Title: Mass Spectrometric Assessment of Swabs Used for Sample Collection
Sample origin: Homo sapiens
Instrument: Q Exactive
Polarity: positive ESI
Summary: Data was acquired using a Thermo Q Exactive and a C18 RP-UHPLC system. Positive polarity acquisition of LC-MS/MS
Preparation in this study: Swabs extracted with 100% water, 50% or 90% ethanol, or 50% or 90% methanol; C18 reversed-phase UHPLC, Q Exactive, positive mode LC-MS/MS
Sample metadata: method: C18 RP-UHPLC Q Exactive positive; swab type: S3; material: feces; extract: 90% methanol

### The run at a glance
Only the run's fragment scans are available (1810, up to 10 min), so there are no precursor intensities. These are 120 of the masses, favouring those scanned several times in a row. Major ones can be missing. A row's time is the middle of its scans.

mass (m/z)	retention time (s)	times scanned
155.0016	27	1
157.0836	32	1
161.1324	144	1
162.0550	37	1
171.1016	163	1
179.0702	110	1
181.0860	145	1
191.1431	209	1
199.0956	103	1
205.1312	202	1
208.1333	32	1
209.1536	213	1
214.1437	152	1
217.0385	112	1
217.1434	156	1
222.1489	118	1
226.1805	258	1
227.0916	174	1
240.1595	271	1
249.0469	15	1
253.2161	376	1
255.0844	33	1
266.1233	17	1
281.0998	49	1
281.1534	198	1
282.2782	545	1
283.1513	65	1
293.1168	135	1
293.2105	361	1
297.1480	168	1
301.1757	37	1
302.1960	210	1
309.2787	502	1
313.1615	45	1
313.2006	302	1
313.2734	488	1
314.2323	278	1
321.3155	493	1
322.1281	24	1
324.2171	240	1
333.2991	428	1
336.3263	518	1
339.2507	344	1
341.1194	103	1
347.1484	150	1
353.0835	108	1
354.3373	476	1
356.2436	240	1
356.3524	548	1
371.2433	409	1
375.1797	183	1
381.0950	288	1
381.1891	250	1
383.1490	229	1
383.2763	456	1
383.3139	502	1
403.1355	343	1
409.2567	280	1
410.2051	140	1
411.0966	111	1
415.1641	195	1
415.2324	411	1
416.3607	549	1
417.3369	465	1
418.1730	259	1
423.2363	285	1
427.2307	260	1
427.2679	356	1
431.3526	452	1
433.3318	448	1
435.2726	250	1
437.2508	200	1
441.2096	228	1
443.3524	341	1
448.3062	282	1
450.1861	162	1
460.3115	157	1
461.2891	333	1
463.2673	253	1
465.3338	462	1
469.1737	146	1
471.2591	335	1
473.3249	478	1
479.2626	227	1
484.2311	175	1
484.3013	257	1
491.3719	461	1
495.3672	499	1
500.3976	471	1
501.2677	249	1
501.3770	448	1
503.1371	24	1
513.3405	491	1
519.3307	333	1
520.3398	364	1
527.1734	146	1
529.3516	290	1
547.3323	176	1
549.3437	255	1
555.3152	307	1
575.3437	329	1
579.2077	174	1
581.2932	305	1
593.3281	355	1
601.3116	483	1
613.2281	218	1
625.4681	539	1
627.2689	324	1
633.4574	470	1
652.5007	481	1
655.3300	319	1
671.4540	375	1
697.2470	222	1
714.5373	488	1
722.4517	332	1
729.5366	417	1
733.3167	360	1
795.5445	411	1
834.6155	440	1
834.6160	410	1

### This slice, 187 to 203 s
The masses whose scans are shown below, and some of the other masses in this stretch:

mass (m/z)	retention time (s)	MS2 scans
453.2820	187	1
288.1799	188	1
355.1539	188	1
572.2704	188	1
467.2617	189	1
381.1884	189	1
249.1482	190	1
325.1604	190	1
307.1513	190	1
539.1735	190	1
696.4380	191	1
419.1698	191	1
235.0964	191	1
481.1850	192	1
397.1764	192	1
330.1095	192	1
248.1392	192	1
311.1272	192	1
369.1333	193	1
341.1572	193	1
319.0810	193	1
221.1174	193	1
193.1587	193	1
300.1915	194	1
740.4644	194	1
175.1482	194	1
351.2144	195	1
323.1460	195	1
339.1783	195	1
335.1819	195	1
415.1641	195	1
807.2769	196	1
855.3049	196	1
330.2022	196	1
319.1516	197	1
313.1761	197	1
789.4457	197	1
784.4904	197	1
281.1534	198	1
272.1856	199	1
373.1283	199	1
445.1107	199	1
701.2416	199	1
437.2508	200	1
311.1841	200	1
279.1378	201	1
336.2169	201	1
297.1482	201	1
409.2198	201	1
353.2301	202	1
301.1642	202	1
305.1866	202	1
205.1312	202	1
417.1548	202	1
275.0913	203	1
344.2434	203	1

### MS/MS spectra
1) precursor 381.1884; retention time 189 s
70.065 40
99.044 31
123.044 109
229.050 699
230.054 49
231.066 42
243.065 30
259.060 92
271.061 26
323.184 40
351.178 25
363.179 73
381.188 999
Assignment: Best ion formula, uncertain: C18H30NaO7+. This scan alone may not settle the call.

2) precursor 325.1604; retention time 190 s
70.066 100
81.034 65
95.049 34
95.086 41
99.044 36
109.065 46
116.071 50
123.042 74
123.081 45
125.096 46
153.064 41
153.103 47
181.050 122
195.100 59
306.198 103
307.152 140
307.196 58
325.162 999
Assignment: By mass alone: 123.081 C8H11O+, 116.071 C5H10NO2+, 109.065 C7H9O+, 99.044 C5H7O2+, 95.086 C7H11+, 95.049 C6H7O+, 81.034 C5H5O+, 70.066 C4H8N+. Possible markers: 70.066 (proline immonium). No confident formula. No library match.

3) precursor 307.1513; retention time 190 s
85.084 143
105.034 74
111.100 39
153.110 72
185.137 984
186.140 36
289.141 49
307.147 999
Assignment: Ranked ion formulas (unconfirmed): C21H23S+ 0.44. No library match.

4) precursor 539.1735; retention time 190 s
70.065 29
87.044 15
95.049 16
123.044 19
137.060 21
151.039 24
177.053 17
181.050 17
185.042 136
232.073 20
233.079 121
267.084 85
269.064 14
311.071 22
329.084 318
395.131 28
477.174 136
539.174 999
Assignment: Likely formula C23H32O13 ([M+Na]+, ion C23H32NaO13+). (p = 0.98). Class: Saccharolipids.
Chance of each structure for C23H32O13 [M+Na]+: COc1cc(C=CCO)cc(OC)c1OC1OC(COC(=O)CC(C)(O)CC(=O)O)C(O)C(O)C1O: 0.44; COC(=O)CCc1ccc(OC)cc1OC1OC(COC(=O)CC(C)(O)CC(=O)O)C(O)C(O)C1O: 0.05; none of these: 0.51
Peak formulas, by exact mass: m/z 87.044 C4H7O2+; m/z 95.049 C6H7O+; m/z 123.044 C7H7O2+; m/z 137.060 C8H9O2+; m/z 151.039 C8H7O3+; m/z 177.053 C8H10NaO3+; m/z 181.050 C9H9O4+; m/z 185.042 C6H10NaO5+; m/z 233.079 C11H14NaO4+; m/z 267.084 C11H16NaO6+; m/z 269.064 C10H14NaO7+; m/z 329.084 C12H18NaO9+; m/z 395.131 C17H24NaO9+ (loss of C6H8O4); m/z 477.174 C22H30NaO10+ (loss of CH2O3); m/z 539.174 precursor

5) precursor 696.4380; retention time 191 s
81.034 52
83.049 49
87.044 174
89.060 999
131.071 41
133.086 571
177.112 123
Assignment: Tentatively HO-PEG15-OH, OCCOCCOCCOCCOCCOCCOCCOCCOCCOCCOCCOCCOCCOCCOCCO (C30H62O16, [M+NH4]+). (p = 0.57).
Chance of each structure for C30H62O16 [M+NH4]+: HO-PEG15-OH, OCCOCCOCCOCCOCCOCCOCCOCCOCCOCCOCCOCCOCCOCCOCCO: 0.57; none of these: 0.43
Peak formulas, by exact mass: m/z 81.034 C5H5O+; m/z 83.049 C5H7O+; m/z 87.044 C4H7O2+; m/z 89.060 C4H9O2+; m/z 131.071 C6H11O3+; m/z 177.112 C8H17O4+

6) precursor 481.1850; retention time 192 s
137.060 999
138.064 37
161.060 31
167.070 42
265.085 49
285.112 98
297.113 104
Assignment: Best ion formula, uncertain: C27H29O8+. (p = 0.86).
Peak formulas, by exact mass: m/z 137.060 C8H9O2+; m/z 167.070 C9H11O3+; m/z 285.112 C17H17O4+ (loss of C10H12O4); m/z 297.113 C18H17O4+ (loss of C9H12O4)

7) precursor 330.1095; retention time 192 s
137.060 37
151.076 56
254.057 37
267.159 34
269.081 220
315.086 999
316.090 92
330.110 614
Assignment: Reads as metal adduct ion. (p = 0.59)

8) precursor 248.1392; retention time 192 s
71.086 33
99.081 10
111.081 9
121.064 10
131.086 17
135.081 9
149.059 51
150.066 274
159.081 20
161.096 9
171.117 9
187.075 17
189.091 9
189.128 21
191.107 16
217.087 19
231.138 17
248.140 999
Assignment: Tentatively 3,N4-4-Oxo-(2E)-nonenal-cytosine, CCCCCC(=O)Cc1cnc2cc[nH]c(=O)n12 (C13H17N3O2, [M+H]+). (p = 0.52).
Chance of each structure for C13H17N3O2 [M+H]+: 3,N4-4-Oxo-(2E)-nonenal-cytosine, CCCCCC(=O)Cc1cnc2cc[nH]c(=O)n12: 0.52; N-(2-oxo-1,3-dihydrobenzimidazol-5-yl)hexanamide, CCCCCC(=O)Nc1ccc2[nH]c(=O)[nH]c2c1: 0.05; none of these: 0.43
Peak formulas, by exact mass: m/z 71.086 C5H11+ (loss of C8H7N3O2); m/z 131.086 C10H11+ (loss of C3H7N3O2); m/z 149.059 C7H7N3O+•; m/z 150.066 C7H8N3O+ (loss of C6H10O); m/z 159.081 C11H11O+ (loss of C2H7N3O); m/z 187.075 C12H11O2+ (loss of CH7N3); m/z 191.107 C12H15O2+ (loss of CH3N3); m/z 248.140 precursor

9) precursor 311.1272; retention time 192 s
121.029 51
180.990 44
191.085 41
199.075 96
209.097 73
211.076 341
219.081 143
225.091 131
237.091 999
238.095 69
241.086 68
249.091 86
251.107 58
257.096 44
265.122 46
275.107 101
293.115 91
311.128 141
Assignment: Likely formula C19H18O4 ([M+H]+, ion C19H19O4+). (p = 0.86).
Chance of each structure for C19H18O4 [M+H]+: O=C1CCc2ccc(O)c(c2)-c2cc(ccc2O)CCC2OC12: 0.18; O=C1C=CCCc2ccc(O)c(c2)-c2cc(ccc2O)CC1O: 0.07; O=C1Cc2ccc(O)c(c2)-c2cc(ccc2O)CCCC2OC12: 0.05; O=C1C=CC(O)Cc2ccc(O)c(c2)-c2cc(ccc2O)CC1: 0.03; none of these: 0.67
Peak formulas, by exact mass: m/z 121.029 C7H5O2+ (loss of C12H14O2); m/z 191.085 C15H11+ (loss of C4H8O4); m/z 199.075 C13H11O2+ (loss of C6H8O2); m/z 209.097 C15H13O+ (loss of C4H6O3); m/z 211.076 C14H11O2+ (loss of C5H8O2); m/z 219.081 C16H11O+ (loss of C3H8O3); m/z 225.091 C15H13O2+ (loss of C4H6O2); m/z 237.091 C16H13O2+ (loss of C3H6O2); m/z 241.086 C15H13O3+ (loss of C4H6O); m/z 249.091 C17H13O2+ (loss of C2H6O2); m/z 251.107 C17H15O2+ (loss of C2H4O2); m/z 257.096 C19H13O+ (loss of 3 H2O); m/z 265.122 C18H17O2+ (loss of CH2O2); m/z 275.107 C19H15O2+ (loss of 2 H2O); m/z 311.128 precursor

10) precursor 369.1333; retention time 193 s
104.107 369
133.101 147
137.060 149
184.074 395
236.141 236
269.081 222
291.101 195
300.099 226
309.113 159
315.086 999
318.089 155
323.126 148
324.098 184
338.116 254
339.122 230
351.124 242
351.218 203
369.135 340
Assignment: Mass differences fit H2O to 351.124, CH2O to 339.122, C2H4O2 to 309.113. By mass alone: 104.107 C5H14NO+. Possible markers: 104.107 (choline). No confident formula. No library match.

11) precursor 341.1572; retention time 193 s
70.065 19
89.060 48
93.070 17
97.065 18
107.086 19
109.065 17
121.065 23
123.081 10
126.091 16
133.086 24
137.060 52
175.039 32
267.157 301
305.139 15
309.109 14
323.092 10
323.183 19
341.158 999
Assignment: Best ion formula, uncertain: C15H26NaO7+. (p = 0.64).
Peak formulas, by exact mass: m/z 89.060 C4H9O2+; m/z 93.070 C7H9+; m/z 97.065 C6H9O+; m/z 107.086 C8H11+; m/z 109.065 C7H9O+; m/z 121.065 C8H9O+; m/z 137.060 C8H9O2+; m/z 175.039 C10H7O3+; m/z 267.157 C13H24NaO4+ (loss of C2H2O3); m/z 341.158 precursor

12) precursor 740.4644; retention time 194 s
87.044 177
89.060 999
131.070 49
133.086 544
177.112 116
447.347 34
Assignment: Likely HO-PEG16-OH, OCCOCCOCCOCCOCCOCCOCCOCCOCCOCCOCCOCCOCCOCCOCCOCCO (C32H66O17, [M+NH4]+). (p = 0.84).
Chance of each structure for C32H66O17 [M+NH4]+: HO-PEG16-OH, OCCOCCOCCOCCOCCOCCOCCOCCOCCOCCOCCOCCOCCOCCOCCOCCO: 0.84; none of these: 0.16
Peak formulas, by exact mass: m/z 87.044 C4H7O2+; m/z 89.060 C4H9O2+ (*CCOCCO); m/z 131.070 C6H11O3+; m/z 177.112 C8H17O4+ (*CCOCCOCCOCCO)

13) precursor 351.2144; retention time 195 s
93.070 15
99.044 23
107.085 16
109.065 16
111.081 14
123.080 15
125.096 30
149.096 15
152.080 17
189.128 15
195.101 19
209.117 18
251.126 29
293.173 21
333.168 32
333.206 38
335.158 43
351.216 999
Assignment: Best ion formula, uncertain: C18H32NaO5+. The call may need more than this one scan. (p = 0.59).
Peak formulas, by exact mass: m/z 93.070 C7H9+; m/z 99.044 C5H7O2+; m/z 107.085 C8H11+; m/z 109.065 C7H9O+; m/z 111.081 C7H11O+; m/z 123.080 C8H11O+; m/z 149.096 C10H13O+; m/z 189.128 C13H17O+; m/z 195.101 C11H15O3+; m/z 209.117 C12H17O3+; m/z 251.126 C12H20NaO4+ (loss of C6H12O); m/z 293.173 C15H26NaO4+ (loss of C3H6O); m/z 351.216 precursor

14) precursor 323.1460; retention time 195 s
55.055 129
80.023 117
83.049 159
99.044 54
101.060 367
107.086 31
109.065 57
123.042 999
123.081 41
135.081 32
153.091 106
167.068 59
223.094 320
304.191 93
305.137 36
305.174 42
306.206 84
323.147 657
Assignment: Likely formula C15H24O6 ([M+Na]+, ion C15H24NaO6+). (p = 0.89).
Peak formulas, by exact mass: m/z 55.055 C4H7+; m/z 83.049 C5H7O+; m/z 99.044 C5H7O2+; m/z 101.060 C5H9O2+; m/z 109.065 C7H9O+; m/z 123.042 C5H8NaO2+; m/z 123.081 C8H11O+; m/z 153.091 C9H13O2+ (loss of C6H11NaO4); m/z 167.068 C7H12NaO3+ (loss of C8H12O3); m/z 223.094 C10H16NaO4+ (loss of C5H8O2); m/z 323.147 precursor

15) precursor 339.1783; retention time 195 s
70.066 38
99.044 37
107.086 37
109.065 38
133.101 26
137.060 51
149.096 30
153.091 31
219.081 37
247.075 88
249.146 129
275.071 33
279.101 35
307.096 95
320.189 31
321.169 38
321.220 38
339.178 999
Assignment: By mass alone: 149.096 C10H13O+, 109.065 C7H9O+, 107.086 C8H11+, 99.044 C5H7O2+, 70.066 C4H8N+. Possible markers: 70.066 (proline immonium). No confident formula. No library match.

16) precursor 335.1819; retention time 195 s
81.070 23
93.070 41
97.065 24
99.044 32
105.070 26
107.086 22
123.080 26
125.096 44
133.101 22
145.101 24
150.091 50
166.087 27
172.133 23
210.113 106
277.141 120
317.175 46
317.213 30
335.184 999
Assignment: Likely formula C17H28O5 ([M+Na]+, ion C17H28NaO5+). (p = 0.74).
Peak formulas, by exact mass: m/z 81.070 C6H9+; m/z 93.070 C7H9+; m/z 97.065 C6H9O+; m/z 99.044 C5H7O2+; m/z 105.070 C8H9+; m/z 107.086 C8H11+; m/z 123.080 C8H11O+; m/z 145.101 C11H13+; m/z 277.141 C14H22NaO4+ (loss of C3H6O); m/z 335.184 precursor

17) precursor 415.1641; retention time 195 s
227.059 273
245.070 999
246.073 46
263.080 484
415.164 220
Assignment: Ranked ion formulas (unconfirmed): C17H27N4O6S+ 0.11. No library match.

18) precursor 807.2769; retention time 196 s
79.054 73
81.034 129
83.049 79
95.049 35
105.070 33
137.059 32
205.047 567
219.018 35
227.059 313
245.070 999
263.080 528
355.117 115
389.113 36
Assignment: By mass alone: 83.049 C5H7O+, 81.034 C5H5O+, 79.054 C6H7+. No confident formula. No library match.

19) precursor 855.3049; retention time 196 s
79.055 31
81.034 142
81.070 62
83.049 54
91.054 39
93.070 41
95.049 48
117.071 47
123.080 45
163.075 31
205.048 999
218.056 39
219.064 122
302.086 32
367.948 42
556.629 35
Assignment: By mass alone: 83.049 C5H7O+, 81.070 C6H9+, 81.034 C5H5O+. No confident formula. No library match.

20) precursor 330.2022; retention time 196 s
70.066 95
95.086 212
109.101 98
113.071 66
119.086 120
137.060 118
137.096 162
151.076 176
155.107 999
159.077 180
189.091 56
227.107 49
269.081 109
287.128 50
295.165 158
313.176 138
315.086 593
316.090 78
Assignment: Tentatively 5-(carbamoylamino)-2-(8-oxononanoylamino)pentanoic acid, CC(=O)CCCCCCC(=O)NC(CCCNC(N)=O)C(=O)O or a related isomer (C15H27N3O5, [M+H]+). (p = 0.50).
Chance of each structure for C15H27N3O5 [M+H]+: 5-(carbamoylamino)-2-(8-oxononanoylamino)pentanoic acid, CC(=O)CCCCCCC(=O)NC(CCCNC(N)=O)C(=O)O: 0.13; none of these: 0.87
Peak formulas, by exact mass: m/z 70.066 C4H8N+; m/z 95.086 C7H11+; m/z 109.101 C8H13+; m/z 113.071 C5H9N2O+; m/z 119.086 C9H11+; m/z 137.060 C8H9O2+ (loss of C7H19N3O3); m/z 137.096 C9H13O+ (loss of C6H15N3O4); m/z 151.076 C9H11O2+ (loss of C6H17N3O3); m/z 155.107 C9H15O2+ (loss of C6H13N3O3); m/z 159.077 C6H11N2O3+ (loss of C9H17NO2); m/z 189.091 C12H13O2+; m/z 295.165 C15H23N2O4+ (loss of H2O + NH3); m/z 313.176 C15H25N2O5+ (loss of NH3)

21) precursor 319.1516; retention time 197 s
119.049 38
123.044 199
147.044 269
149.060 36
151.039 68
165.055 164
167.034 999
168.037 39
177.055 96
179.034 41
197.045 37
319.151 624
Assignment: Likely formula C16H24O5 ([M+Na]+, ion C16H24NaO5+). (p = 0.84).
Peak formulas, by exact mass: m/z 123.044 C7H7O2+ (loss of C9H17NaO3); m/z 147.044 C9H7O2+; m/z 151.039 C8H7O3+ (loss of C8H17NaO2); m/z 165.055 C9H9O3+ (loss of C7H15NaO2); m/z 167.034 C8H7O4+ (loss of C8H17NaO); m/z 177.055 C10H9O3+; m/z 179.034 C9H7O4+; m/z 319.151 precursor

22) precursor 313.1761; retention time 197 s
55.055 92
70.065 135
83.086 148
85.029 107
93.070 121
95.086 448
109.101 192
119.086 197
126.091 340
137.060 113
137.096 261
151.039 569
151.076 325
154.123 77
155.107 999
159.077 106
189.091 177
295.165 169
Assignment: Comes out with scan 20, and together they fit one molecule, C15H27N3O5, as [M+H]+ there and [M+H-NH3]+ here. So this ion is probably C15H25N2O5+.
Peak formulas, by exact mass: m/z 55.055 C4H7+; m/z 70.065 C4H8N+; m/z 83.086 C6H11+; m/z 85.029 C4H5O2+; m/z 93.070 C7H9+; m/z 95.086 C7H11+; m/z 109.101 C8H13+; m/z 119.086 C9H11+ (loss of C6H14N2O5); m/z 126.091 C7H12NO+ (loss of C8H13NO4); m/z 137.060 C8H9O2+ (loss of C7H16N2O3); m/z 137.096 C9H13O+ (loss of C6H12N2O4); m/z 151.039 C8H7O3+ (loss of C7H18N2O2); m/z 151.076 C9H11O2+ (loss of C6H14N2O3); m/z 154.123 C9H16NO+ (loss of C6H9NO4); m/z 155.107 C9H15O2+ (loss of C6H10N2O3); m/z 159.077 C6H11N2O3+ (loss of C9H14O2); m/z 189.091 C12H13O2+; m/z 295.165 C15H23N2O4+ (loss of H2O)

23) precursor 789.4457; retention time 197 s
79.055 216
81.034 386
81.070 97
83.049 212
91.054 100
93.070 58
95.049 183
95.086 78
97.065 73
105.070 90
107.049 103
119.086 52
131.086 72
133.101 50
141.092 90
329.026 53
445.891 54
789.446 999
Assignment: Likely HO-PEG17-OH, OCCOCCOCCOCCOCCOCCOCCOCCOCCOCCOCCOCCOCCOCCOCCOCCOCCO (C34H70O18, [M+Na]+). Another ion of the same compound would help confirm this. (p = 0.72).
Peak formulas, by exact mass: m/z 79.055 C6H7+; m/z 81.034 C5H5O+; m/z 81.070 C6H9+; m/z 83.049 C5H7O+; m/z 91.054 C7H7+; m/z 93.070 C7H9+; m/z 95.049 C6H7O+; m/z 95.086 C7H11+; m/z 97.065 C6H9O+; m/z 105.070 C8H9+; m/z 107.049 C7H7O+; m/z 119.086 C9H11+; m/z 131.086 C10H11+; m/z 141.092 C8H13O2+; m/z 789.446 precursor

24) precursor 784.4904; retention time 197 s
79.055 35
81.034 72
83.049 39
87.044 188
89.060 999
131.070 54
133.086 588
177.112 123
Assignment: Appears at about the same time as scan 23, and the two masses fit one molecule, C34H70O18, as [M+Na]+ there and [M+NH4]+ here. Likely HO-PEG17-OH, OCCOCCOCCOCCOCCOCCOCCOCCOCCOCCOCCOCCOCCOCCOCCOCCOCCO (C34H70O18, [M+NH4]+). (p = 0.86).
Chance of each structure for C34H70O18 [M+NH4]+: HO-PEG17-OH, OCCOCCOCCOCCOCCOCCOCCOCCOCCOCCOCCOCCOCCOCCOCCOCCOCCO: 0.86; none of these: 0.14
Peak formulas, by exact mass: m/z 81.034 C5H5O+; m/z 87.044 C4H7O2+; m/z 89.060 C4H9O2+ (*CCOCCO); m/z 131.070 C6H11O3+; m/z 177.112 C8H17O4+ (*CCOCCOCCOCCO)

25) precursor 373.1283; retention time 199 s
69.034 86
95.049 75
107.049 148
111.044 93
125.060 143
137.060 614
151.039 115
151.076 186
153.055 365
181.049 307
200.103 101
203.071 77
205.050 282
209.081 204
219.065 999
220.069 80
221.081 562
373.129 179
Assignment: Likely formula C20H20O7 ([M+H]+, ion C20H21O7+). (p = 0.83).
Peak formulas, by exact mass: m/z 69.034 C4H5O+; m/z 95.049 C6H7O+; m/z 107.049 C7H7O+; m/z 111.044 C6H7O2+; m/z 125.060 C7H9O2+; m/z 137.060 C8H9O2+; m/z 151.039 C8H7O3+; m/z 151.076 C9H11O2+; m/z 153.055 C8H9O3+; m/z 181.049 C9H9O4+ (loss of C11H12O3); m/z 203.071 C12H11O3+ (loss of C8H10O4); m/z 205.050 C11H9O4+ (loss of C9H12O3); m/z 209.081 C11H13O4+ (loss of C9H8O3); m/z 219.065 C12H11O4+ (loss of C8H10O3); m/z 221.081 C12H13O4+ (loss of C8H8O3); m/z 373.129 precursor

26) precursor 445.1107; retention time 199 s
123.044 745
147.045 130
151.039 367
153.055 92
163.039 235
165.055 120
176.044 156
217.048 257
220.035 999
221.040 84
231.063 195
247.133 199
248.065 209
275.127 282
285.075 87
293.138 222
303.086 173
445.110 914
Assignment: Likely formula C20H22O10 ([M+Na]+, ion C20H22NaO10+). (p = 0.81).
Peak formulas, by exact mass: m/z 123.044 C7H7O2+; m/z 147.045 C9H7O2+; m/z 151.039 C8H7O3+; m/z 153.055 C8H9O3+; m/z 163.039 C9H7O3+; m/z 165.055 C9H9O3+; m/z 176.044 C8H9NaO3+•; m/z 217.048 C10H10NaO4+; m/z 220.035 C9H9NaO5+•; m/z 231.063 C11H12NaO4+; m/z 247.133 C15H19O3+ (loss of C5H3NaO7); m/z 248.065 C11H13NaO5+•; m/z 275.127 C16H19O4+ (loss of C4H3NaO6); m/z 285.075 C14H14NaO5+ (loss of C6H8O5); m/z 293.138 C16H21O5+ (loss of C4HNaO5); m/z 303.086 C16H15O6+ (loss of C4H7NaO4); m/z 445.110 precursor

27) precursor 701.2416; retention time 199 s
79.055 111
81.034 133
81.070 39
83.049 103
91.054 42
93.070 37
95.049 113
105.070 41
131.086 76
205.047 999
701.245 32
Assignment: By mass alone: 131.086 C10H11+, 95.049 C6H7O+, 83.049 C5H7O+, 81.034 C5H5O+, 79.055 C6H7+. Ranked ion formulas (unconfirmed): C28H46O18P+ 0.49; C33H42NaO15+ 0.18. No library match.

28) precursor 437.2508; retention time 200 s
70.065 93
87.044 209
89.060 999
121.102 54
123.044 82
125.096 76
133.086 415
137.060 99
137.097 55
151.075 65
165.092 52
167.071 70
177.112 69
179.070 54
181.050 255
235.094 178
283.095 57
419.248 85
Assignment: By mass alone: 167.071 C9H11O3+, 165.092 C10H13O2+, 137.097 C9H13O+, 137.060 C8H9O2+, 89.060 C4H9O2+, 87.044 C4H7O2+, 70.065 C4H8N+. Possible markers: 89.060 (polyethylene glycol unit). Ranked ion formulas (unconfirmed): C22H38NaO7+ 0.22. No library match.

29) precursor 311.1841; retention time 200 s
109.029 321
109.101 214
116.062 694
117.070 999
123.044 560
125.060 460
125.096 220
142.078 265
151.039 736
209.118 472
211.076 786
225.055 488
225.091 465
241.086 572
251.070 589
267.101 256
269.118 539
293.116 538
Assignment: By mass alone: 125.060 C7H9O2+, 123.044 C7H7O2+, 117.070 C9H9+, 109.101 C8H13+, 109.029 C6H5O2+. No confident formula. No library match.

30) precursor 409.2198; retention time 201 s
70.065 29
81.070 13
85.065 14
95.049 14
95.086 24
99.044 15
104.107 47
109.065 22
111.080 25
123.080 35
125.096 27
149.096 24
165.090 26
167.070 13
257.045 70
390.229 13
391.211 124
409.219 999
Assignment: Mass differences fit H2O to 391.211. By mass alone: 149.096 C10H13O+, 123.080 C8H11O+, 109.065 C7H9O+, 104.107 C5H14NO+, 99.044 C5H7O2+, 95.086 C7H11+, 95.049 C6H7O+, 85.065 C5H9O+, 81.070 C6H9+, 70.065 C4H8N+. Possible markers: 104.107 (choline), 70.065 (proline immonium). No confident formula. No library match.

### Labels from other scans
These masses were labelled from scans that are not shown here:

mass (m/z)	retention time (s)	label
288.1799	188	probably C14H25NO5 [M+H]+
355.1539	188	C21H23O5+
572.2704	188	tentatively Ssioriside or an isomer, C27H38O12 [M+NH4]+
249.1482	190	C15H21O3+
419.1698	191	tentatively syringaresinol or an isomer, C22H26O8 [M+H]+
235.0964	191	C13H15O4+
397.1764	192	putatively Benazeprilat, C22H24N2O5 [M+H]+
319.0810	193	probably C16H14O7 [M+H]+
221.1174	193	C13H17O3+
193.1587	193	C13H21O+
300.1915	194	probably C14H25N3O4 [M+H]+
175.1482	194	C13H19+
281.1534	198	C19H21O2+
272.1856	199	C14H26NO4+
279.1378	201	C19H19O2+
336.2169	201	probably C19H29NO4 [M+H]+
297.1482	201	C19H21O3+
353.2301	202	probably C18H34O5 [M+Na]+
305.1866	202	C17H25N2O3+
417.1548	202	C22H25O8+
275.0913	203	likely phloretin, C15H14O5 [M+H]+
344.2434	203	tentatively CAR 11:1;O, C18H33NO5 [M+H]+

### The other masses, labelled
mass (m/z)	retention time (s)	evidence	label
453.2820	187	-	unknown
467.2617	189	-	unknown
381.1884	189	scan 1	tentatively C18H30NaO7+
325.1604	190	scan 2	unknown
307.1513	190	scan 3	unknown
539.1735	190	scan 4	probably C23H32O13 [M+Na]+
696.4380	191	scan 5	tentatively HO-PEG15-OH, C30H62O16 [M+NH4]+, usually a lab contaminant
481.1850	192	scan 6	tentatively C27H29O8+
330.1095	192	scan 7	probably a metal adduct ion
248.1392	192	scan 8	tentatively 3,N4-4-Oxo-(2E)-nonenal-cytosine, C13H17N3O2 [M+H]+
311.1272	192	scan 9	probably C19H18O4 [M+H]+
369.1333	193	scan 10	unknown
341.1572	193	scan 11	tentatively C15H26NaO7+
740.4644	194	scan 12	likely HO-PEG16-OH, C32H66O17 [M+NH4]+, usually a lab contaminant
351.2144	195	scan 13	tentatively C18H32NaO5+
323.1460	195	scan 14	probably C15H24O6 [M+Na]+
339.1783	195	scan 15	unknown
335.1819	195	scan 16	probably C17H28O5 [M+Na]+
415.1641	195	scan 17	unknown
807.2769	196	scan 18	unknown
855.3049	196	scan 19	unknown
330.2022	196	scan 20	tentatively 5-(carbamoylamino)-2-(8-oxononanoylamino)pentanoic acid or an isomer, C15H27N3O5 [M+H]+
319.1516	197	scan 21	probably C16H24O5 [M+Na]+
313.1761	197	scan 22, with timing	probably [M+H-NH3]+ of the molecule that gives 330.2022 (C15H27N3O5)
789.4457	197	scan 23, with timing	probably [M+Na]+ of the molecule that gives 784.4904 (likely HO-PEG17-OH), usually a lab contaminant
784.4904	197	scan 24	likely HO-PEG17-OH, C34H70O18 [M+NH4]+, usually a lab contaminant
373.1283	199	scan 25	probably C20H20O7 [M+H]+
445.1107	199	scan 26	probably C20H22O10 [M+Na]+
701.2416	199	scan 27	unknown
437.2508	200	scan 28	unknown
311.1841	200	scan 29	unknown
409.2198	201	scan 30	unknown
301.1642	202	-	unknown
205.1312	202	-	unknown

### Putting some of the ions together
- At 196 s, 2 masses probably come from one molecule, tentatively 5-(carbamoylamino)-2-(8-oxononanoylamino)pentanoic acid or an isomer (C15H27N3O5): 330.2022 [M+H]+ and 313.1761 [M+H-NH3]+.
- At 197 s, 2 masses probably come from one molecule, likely HO-PEG17-OH (C34H70O18), usually a lab contaminant: 784.4904 [M+NH4]+ and 789.4457 [M+Na]+.